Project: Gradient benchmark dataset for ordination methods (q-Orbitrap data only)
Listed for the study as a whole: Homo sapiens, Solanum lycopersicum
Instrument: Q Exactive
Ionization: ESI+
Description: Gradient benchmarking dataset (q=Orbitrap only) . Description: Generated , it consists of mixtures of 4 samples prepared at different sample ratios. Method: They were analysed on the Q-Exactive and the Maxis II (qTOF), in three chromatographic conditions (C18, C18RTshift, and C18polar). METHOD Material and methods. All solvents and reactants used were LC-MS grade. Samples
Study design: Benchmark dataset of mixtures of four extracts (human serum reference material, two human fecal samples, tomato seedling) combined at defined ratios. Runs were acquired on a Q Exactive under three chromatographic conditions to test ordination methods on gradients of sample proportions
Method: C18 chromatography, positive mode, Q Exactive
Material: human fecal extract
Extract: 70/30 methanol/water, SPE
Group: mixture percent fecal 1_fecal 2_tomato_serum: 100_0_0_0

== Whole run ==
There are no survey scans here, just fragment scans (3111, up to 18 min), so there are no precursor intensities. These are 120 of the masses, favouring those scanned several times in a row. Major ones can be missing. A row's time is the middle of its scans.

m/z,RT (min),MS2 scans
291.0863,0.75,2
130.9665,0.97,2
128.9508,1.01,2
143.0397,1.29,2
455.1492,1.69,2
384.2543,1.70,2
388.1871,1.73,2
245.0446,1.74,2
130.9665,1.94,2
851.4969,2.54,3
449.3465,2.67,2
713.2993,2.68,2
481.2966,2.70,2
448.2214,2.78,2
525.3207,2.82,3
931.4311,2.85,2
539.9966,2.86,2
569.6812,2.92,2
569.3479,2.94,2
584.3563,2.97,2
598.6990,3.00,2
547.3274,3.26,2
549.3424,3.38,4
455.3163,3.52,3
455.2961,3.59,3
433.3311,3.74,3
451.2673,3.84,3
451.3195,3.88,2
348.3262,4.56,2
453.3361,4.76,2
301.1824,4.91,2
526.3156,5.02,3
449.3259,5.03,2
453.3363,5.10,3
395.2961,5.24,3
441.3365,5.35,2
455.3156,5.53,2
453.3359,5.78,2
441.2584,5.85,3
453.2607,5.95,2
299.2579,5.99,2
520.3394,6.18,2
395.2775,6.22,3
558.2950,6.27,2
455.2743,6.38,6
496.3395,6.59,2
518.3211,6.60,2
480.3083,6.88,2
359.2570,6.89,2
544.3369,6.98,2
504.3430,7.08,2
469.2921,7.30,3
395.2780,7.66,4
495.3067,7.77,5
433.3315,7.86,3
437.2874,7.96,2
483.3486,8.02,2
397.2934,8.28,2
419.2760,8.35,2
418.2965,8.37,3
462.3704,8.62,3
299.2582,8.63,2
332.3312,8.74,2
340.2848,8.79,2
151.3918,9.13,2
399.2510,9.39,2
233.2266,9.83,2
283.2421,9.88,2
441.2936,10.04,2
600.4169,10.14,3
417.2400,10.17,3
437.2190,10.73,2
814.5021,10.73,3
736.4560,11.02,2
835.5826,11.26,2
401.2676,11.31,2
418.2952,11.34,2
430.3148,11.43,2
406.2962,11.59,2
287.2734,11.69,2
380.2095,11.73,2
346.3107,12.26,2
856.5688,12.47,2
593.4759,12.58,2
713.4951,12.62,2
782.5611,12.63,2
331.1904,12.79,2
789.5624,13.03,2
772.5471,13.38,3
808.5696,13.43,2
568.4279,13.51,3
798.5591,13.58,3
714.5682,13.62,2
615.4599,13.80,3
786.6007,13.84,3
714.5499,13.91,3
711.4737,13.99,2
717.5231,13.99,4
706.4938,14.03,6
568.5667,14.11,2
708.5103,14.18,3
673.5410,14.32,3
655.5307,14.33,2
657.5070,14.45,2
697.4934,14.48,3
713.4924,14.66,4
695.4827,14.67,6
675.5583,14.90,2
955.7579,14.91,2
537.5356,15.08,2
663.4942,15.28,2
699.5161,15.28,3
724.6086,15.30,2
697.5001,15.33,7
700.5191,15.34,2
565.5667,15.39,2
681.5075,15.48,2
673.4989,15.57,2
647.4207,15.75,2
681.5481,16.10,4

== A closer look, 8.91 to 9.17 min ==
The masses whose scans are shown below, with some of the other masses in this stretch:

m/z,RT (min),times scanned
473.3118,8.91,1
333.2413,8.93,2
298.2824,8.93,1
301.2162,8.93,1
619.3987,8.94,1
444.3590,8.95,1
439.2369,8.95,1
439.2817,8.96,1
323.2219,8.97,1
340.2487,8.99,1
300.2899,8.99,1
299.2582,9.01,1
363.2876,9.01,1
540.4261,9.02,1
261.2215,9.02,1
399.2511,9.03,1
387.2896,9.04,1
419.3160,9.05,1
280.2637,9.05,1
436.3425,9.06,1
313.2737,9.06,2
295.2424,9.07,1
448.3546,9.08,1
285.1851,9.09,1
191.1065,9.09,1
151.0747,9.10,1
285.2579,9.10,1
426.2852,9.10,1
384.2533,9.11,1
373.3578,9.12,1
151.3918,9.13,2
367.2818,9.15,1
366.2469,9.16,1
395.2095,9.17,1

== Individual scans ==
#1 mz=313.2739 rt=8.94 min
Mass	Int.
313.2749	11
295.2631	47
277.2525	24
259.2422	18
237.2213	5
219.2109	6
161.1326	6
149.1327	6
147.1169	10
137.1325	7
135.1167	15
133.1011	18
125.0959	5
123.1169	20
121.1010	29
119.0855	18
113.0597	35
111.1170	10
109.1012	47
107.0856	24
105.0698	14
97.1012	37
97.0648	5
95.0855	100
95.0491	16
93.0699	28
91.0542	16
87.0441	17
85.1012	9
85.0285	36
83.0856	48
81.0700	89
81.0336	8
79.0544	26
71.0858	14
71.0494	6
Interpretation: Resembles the [M+H]+ spectrum of FA 18:2;O (m/z 297.2424); the precursor differs by +CH4. Likely C19H36O3, observed as [M+H]+. The formula is firmer than the structure.
Peaks:
  71.0494 = C4H7O+
  71.0858 = C5H11+
  79.0544 = C6H7+
  81.0700 = C6H9+
  83.0856 = C6H11+
  85.1012 = C6H13+
  91.0542 = C7H7+
  93.0699 = C7H9+
  95.0855 = C7H11+
  97.0648 = C6H9O+
  97.1012 = C7H13+
  105.0698 = C8H9+
  107.0856 = C8H11+
  109.1012 = C8H13+
  111.1170 = C8H15+
  119.0855 = C9H11+
  125.0959 = C8H13O+
  137.1325 = C10H17+
  147.1169 = C11H15+
  149.1327 = C11H17+
  161.1326 = C12H17+
  259.2422 = C19H31+ (3 H2O lost)
  277.2525 = C19H33O+ (2 H2O lost)
  295.2631 = C19H35O2+ (H2O lost)
  313.2749 = C19H37O3+ precursor

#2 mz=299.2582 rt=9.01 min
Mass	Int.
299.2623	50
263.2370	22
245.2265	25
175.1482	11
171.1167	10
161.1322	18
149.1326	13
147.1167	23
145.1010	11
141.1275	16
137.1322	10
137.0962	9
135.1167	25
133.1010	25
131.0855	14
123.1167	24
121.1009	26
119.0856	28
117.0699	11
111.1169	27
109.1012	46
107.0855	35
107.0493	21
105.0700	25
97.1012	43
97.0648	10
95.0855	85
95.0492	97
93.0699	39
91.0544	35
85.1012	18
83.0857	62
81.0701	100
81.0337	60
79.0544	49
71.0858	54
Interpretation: Tentatively the lipid MG 15:0 (C18H36O4, [M+H-H2O]+).
Peaks:
  71.0858 = C5H11+
  79.0544 = C6H7+
  81.0337 = C5H5O+
  81.0701 = C6H9+
  83.0857 = C6H11+
  85.1012 = C6H13+
  91.0544 = C7H7+
  93.0699 = C7H9+
  95.0492 = C6H7O+
  95.0855 = C7H11+
  97.0648 = C6H9O+
  97.1012 = C7H13+
  105.0700 = C8H9+
  107.0493 = C7H7O+
  107.0855 = C8H11+
  109.1012 = C8H13+
  111.1169 = C8H15+
  117.0699 = C9H9+
  119.0856 = C9H11+
  131.0855 = C10H11+
  137.0962 = C9H13O+
  137.1322 = C10H17+
  141.1275 = C9H17O+
  145.1010 = C11H13+
  147.1167 = C11H15+
  149.1326 = C11H17+
  161.1322 = C12H17+
  245.2265 = C18H29+ (3 H2O lost)
  263.2370 = C18H31O+ (2 H2O lost)

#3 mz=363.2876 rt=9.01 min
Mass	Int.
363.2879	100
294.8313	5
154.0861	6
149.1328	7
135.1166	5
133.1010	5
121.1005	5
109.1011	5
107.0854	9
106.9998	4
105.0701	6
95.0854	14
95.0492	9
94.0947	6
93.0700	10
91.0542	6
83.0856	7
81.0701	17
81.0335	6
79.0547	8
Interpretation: Likely formula C21H40O3 ([M+Na]+, ion C21H40NaO3+). Another ion of the same compound would help confirm this.
Peaks:
  79.0547 = C6H7+
  81.0335 = C5H5O+
  81.0701 = C6H9+
  83.0856 = C6H11+
  91.0542 = C7H7+
  93.0700 = C7H9+
  95.0492 = C6H7O+
  95.0854 = C7H11+
  105.0701 = C8H9+
  107.0854 = C8H11+
  109.1011 = C8H13+
  149.1328 = C11H17+
  363.2879 = C21H40NaO3+ precursor

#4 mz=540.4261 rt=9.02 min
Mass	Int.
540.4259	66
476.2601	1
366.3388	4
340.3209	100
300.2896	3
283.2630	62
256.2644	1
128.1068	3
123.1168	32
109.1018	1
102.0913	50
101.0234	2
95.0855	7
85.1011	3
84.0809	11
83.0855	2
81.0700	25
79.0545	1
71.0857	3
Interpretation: Composition C31H58NO6+; not identified further. Class: Fatty Acyls.
Peaks:
  81.0700 = C6H9+
  84.0809 = C5H10N+
  95.0855 = C7H11+
  102.0913 = C5H12NO+
  283.2630 = C18H35O2+
  340.3209 = C21H42NO2+
  540.4259 = C31H58NO6+ precursor

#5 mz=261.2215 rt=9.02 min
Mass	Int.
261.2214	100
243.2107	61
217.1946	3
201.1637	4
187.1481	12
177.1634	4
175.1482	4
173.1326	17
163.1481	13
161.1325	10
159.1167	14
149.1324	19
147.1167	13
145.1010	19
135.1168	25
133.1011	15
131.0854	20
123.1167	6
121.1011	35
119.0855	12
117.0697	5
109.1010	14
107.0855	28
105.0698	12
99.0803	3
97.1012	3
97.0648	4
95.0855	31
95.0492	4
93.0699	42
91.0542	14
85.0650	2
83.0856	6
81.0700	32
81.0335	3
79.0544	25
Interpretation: Tentatively the lipid FA 18:3 (C18H30O2, [M+H-H2O]+).
Peaks:
  79.0544 = C6H7+
  81.0335 = C5H5O+
  81.0700 = C6H9+
  83.0856 = C6H11+
  91.0542 = C7H7+
  93.0699 = C7H9+
  95.0492 = C6H7O+
  95.0855 = C7H11+
  97.0648 = C6H9O+
  97.1012 = C7H13+
  99.0803 = C6H11O+
  105.0698 = C8H9+
  107.0855 = C8H11+
  109.1010 = C8H13+
  117.0697 = C9H9+
  119.0855 = C9H11+
  131.0854 = C10H11+
  145.1010 = C11H13+
  147.1167 = C11H15+
  149.1324 = C11H17+
  159.1167 = C12H15+
  161.1325 = C12H17+
  163.1481 = C12H19+ (C6H10O lost)
  173.1326 = C13H17+ (C5H12O lost)
  175.1482 = C13H19+ (C5H10O lost)
  177.1634 = C13H21+ (C5H8O lost)
  187.1481 = C14H19+ (C4H10O lost)
  201.1637 = C15H21+ (C3H8O lost)
  217.1946 = C16H25+ (C2H4O lost)
  243.2107 = C18H27+ (H2O lost)
  261.2214 = C18H29O+ precursor

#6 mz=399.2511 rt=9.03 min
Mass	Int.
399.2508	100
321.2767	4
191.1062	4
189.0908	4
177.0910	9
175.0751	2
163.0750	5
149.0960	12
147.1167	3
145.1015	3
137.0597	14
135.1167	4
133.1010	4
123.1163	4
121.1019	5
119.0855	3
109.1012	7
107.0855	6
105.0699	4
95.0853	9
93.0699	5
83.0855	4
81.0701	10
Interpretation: Candidate ion formulas, none certain: C18H40O7P+, score 0.48. Fragments with one fitting formula: 149.0960 C10H13O+, 147.1167 C11H15+, 145.1015 C11H13+, 137.0597 C8H9O2+, 119.0855 C9H11+, 109.1012 C8H13+, 107.0855 C8H11+, 105.0699 C8H9+, 95.0853 C7H11+, 93.0699 C7H9+, 83.0855 C6H11+, 81.0701 C6H9+.

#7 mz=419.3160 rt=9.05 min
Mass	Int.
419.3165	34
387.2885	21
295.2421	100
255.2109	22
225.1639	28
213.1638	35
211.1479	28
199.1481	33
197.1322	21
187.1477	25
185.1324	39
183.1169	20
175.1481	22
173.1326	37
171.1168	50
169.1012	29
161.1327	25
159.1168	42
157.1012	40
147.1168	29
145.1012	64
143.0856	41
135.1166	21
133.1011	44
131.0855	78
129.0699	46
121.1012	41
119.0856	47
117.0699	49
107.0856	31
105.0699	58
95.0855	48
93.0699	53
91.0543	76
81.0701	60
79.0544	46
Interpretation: Composition C26H43O4+; not identified further. Class: Glycerolipids.
Peaks:
  79.0544 = C6H7+
  81.0701 = C6H9+
  91.0543 = C7H7+
  93.0699 = C7H9+
  95.0855 = C7H11+
  105.0699 = C8H9+
  107.0856 = C8H11+
  117.0699 = C9H9+
  119.0856 = C9H11+
  129.0699 = C10H9+
  131.0855 = C10H11+
  143.0856 = C11H11+
  145.1012 = C11H13+
  147.1168 = C11H15+
  157.1012 = C12H13+
  159.1168 = C12H15+
  161.1327 = C12H17+
  169.1012 = C13H13+
  171.1168 = C13H15+
  173.1326 = C13H17+
  175.1481 = C13H19+
  183.1169 = C14H15+
  185.1324 = C14H17+
  187.1477 = C14H19+
  197.1322 = C15H17+
  199.1481 = C15H19+
  211.1479 = C16H19+
  213.1638 = C16H21+
  225.1639 = C17H21+
  255.2109 = C19H27+
  387.2885 = C25H39O3+ (CH4O lost)
  419.3165 = C26H43O4+ precursor

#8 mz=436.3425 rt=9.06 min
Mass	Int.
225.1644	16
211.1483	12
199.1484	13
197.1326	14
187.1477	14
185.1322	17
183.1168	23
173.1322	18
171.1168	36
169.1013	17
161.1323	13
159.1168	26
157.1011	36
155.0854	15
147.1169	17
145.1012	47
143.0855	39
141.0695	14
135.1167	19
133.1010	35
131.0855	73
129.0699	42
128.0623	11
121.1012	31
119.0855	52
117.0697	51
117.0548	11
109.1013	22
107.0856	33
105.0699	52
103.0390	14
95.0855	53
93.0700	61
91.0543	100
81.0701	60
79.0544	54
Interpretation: Composition C26H46NO4+; not identified further.
Peaks:
  79.0544 = C6H7+
  81.0701 = C6H9+
  91.0543 = C7H7+
  93.0700 = C7H9+
  95.0855 = C7H11+
  103.0390 = C4H7O3+
  105.0699 = C8H9+
  107.0856 = C8H11+
  109.1013 = C8H13+
  117.0548 = C5H9O3+
  117.0697 = C9H9+
  119.0855 = C9H11+
  128.0623 = C10H8+•
  129.0699 = C10H9+
  131.0855 = C10H11+
  141.0695 = C11H9+
  143.0855 = C11H11+
  145.1012 = C11H13+
  147.1169 = C11H15+
  155.0854 = C12H11+
  157.1011 = C12H13+
  159.1168 = C12H15+
  161.1323 = C12H17+
  169.1013 = C13H13+
  171.1168 = C13H15+
  173.1322 = C13H17+
  183.1168 = C14H15+
  185.1322 = C14H17+
  187.1477 = C14H19+
  197.1326 = C15H17+
  199.1484 = C15H19+
  211.1483 = C16H19+
  225.1644 = C17H21+

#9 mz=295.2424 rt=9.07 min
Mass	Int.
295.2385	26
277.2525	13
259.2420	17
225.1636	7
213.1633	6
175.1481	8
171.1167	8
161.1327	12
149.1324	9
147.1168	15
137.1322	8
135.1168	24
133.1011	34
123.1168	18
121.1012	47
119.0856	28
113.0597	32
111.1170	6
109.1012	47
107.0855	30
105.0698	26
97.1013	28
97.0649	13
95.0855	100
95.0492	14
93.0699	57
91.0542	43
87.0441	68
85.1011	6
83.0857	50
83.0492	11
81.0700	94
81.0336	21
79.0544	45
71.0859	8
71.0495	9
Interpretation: Fragments with one fitting formula: 171.1167 C13H15+, 161.1327 C12H17+, 149.1324 C11H17+, 147.1168 C11H15+, 137.1322 C10H17+, 119.0856 C9H11+, 111.1170 C8H15+, 109.1012 C8H13+, 107.0855 C8H11+, 105.0698 C8H9+, 97.1013 C7H13+, 95.0855 C7H11+, 95.0492 C6H7O+, 93.0699 C7H9+, 91.0542 C7H7+, 87.0441 C4H7O2+, 85.1011 C6H13+, 83.0857 C6H11+, 83.0492 C5H7O+, 81.0700 C6H9+, 81.0336 C5H5O+, 79.0544 C6H7+, 71.0859 C5H11+, 71.0495 C4H7O+. Possible markers: 91.0542 (benzyl or tropylium).

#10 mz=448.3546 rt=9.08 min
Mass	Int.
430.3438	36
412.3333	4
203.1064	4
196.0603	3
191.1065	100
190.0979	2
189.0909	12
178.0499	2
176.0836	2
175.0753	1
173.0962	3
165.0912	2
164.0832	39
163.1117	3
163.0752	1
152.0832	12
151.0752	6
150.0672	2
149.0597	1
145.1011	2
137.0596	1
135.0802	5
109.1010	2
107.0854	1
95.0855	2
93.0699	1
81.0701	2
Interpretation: Candidate ion formulas, none certain: C26H46N3O3+, score 0.59. The first would be C26H45N3O3 as [M+H]+. If C26H46N3O3+: assigned ions: 430.3438 C26H44N3O2+, 191.1065 C12H15O2+, 189.0909 C12H13O2+, 151.0752 C9H11O2+, 135.0802 C9H11O+. Neutral losses: H2O to 430.3438.

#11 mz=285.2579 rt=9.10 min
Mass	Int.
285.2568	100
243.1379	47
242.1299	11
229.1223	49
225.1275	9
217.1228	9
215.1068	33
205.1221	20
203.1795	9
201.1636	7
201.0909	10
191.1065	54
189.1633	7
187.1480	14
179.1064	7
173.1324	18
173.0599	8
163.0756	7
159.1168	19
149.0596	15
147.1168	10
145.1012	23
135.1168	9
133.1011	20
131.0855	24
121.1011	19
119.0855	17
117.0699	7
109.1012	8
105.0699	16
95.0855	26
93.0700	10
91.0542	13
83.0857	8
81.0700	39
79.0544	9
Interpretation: Composition C21H33+; not identified further. A better scan would help confirm this.
Peaks:
  79.0544 = C6H7+
  81.0700 = C6H9+
  83.0857 = C6H11+
  91.0542 = C7H7+
  93.0700 = C7H9+
  95.0855 = C7H11+
  105.0699 = C8H9+
  109.1012 = C8H13+
  117.0699 = C9H9+
  119.0855 = C9H11+
  131.0855 = C10H11+
  145.1012 = C11H13+
  147.1168 = C11H15+
  159.1168 = C12H15+
  173.1324 = C13H17+
  187.1480 = C14H19+ (C7H14 lost)
  189.1633 = C14H21+ (C7H12 lost)
  201.1636 = C15H21+ (C6H12 lost)
  203.1795 = C15H23+ (C6H10 lost)
  285.2568 = C21H33+ precursor

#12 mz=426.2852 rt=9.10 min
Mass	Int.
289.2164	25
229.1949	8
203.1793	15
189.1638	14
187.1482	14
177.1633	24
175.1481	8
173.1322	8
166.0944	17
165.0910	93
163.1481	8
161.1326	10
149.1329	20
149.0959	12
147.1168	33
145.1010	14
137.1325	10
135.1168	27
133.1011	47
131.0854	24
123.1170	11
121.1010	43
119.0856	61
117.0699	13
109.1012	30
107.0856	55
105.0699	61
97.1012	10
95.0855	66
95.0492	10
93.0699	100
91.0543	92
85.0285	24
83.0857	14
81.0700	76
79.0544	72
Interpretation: Composition C23H40NO6+; not identified further.
Peaks:
  79.0544 = C6H7+
  81.0700 = C6H9+
  83.0857 = C6H11+
  85.0285 = C4H5O2+
  91.0543 = C7H7+
  93.0699 = C7H9+
  95.0492 = C6H7O+
  95.0855 = C7H11+
  97.1012 = C7H13+
  105.0699 = C8H9+
  107.0856 = C8H11+
  109.1012 = C8H13+
  117.0699 = C9H9+
  119.0856 = C9H11+
  131.0854 = C10H11+
  137.1325 = C10H17+
  145.1010 = C11H13+
  147.1168 = C11H15+
  149.0959 = C10H13O+
  149.1329 = C11H17+
  161.1326 = C12H17+
  163.1481 = C12H19+
  165.0910 = C10H13O2+
  173.1322 = C13H17+
  175.1481 = C13H19+
  177.1633 = C13H21+
  187.1482 = C14H19+
  189.1638 = C14H21+
  203.1793 = C15H23+
  229.1949 = C17H25+
  289.2164 = C19H29O2+

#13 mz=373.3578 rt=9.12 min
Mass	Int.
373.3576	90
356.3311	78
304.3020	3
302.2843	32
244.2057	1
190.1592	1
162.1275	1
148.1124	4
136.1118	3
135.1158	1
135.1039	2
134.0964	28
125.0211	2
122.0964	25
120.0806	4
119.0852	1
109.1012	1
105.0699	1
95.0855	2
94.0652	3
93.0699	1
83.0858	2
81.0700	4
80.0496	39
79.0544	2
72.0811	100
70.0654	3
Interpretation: Tentative composition C25H45N2+.
Peaks:
  72.0811 = C4H10N+
  80.0496 = C5H6N+
  81.0700 = C6H9+
  120.0806 = C8H10N+
  122.0964 = C8H12N+
  134.0964 = C9H12N+
  302.2843 = C21H36N+ (C4H9N lost)
  356.3311 = C25H42N+ (NH3 lost)
  373.3576 = C25H45N2+ precursor

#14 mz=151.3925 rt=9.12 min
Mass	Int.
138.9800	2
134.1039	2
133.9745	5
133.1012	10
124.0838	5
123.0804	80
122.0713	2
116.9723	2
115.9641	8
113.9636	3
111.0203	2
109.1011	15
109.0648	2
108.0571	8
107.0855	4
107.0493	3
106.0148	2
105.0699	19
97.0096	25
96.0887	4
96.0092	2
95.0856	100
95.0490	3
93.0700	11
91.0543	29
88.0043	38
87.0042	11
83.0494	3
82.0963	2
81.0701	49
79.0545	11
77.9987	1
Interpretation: No confident match or formula.

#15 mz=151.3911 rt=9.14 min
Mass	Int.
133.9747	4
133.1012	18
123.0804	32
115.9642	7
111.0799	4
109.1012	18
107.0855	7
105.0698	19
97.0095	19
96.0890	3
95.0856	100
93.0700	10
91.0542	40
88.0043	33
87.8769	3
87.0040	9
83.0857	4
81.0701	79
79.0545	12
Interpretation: Not annotated.

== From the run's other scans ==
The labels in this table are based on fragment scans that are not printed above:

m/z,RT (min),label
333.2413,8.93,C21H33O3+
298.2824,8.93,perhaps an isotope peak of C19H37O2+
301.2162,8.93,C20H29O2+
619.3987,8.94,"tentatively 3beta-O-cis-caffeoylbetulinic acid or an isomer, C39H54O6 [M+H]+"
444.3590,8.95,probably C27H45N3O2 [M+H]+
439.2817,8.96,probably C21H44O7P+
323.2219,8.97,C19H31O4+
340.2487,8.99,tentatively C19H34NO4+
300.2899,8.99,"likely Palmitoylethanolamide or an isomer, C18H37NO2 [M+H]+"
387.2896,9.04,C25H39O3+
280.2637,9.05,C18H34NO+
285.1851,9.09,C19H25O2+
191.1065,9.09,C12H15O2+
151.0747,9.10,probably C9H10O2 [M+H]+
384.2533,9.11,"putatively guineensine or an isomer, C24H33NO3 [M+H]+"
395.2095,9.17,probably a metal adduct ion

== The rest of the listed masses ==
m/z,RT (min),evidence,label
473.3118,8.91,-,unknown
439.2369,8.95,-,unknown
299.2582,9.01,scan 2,"tentatively MG 15:0, C18H36O4 [M+H-H2O]+"
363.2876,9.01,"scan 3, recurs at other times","probably C21H40O3 [M+Na]+ (perhaps background, or a peak's tail)"
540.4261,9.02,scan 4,C31H58NO6+
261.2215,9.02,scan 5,"tentatively FA 18:3, C18H30O2 [M+H-H2O]+"
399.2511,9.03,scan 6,unknown
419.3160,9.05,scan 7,C26H43O4+
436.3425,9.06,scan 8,C26H46NO4+
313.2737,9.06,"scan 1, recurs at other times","probably C19H36O3 [M+H]+ (perhaps background, or a peak's tail)"
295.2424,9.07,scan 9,unknown
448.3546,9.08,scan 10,unknown
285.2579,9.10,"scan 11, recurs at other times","probably C21H33+ (perhaps background, or a peak's tail)"
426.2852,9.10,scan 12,C23H40NO6+
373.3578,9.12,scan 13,tentatively C25H45N2+
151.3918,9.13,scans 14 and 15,unknown
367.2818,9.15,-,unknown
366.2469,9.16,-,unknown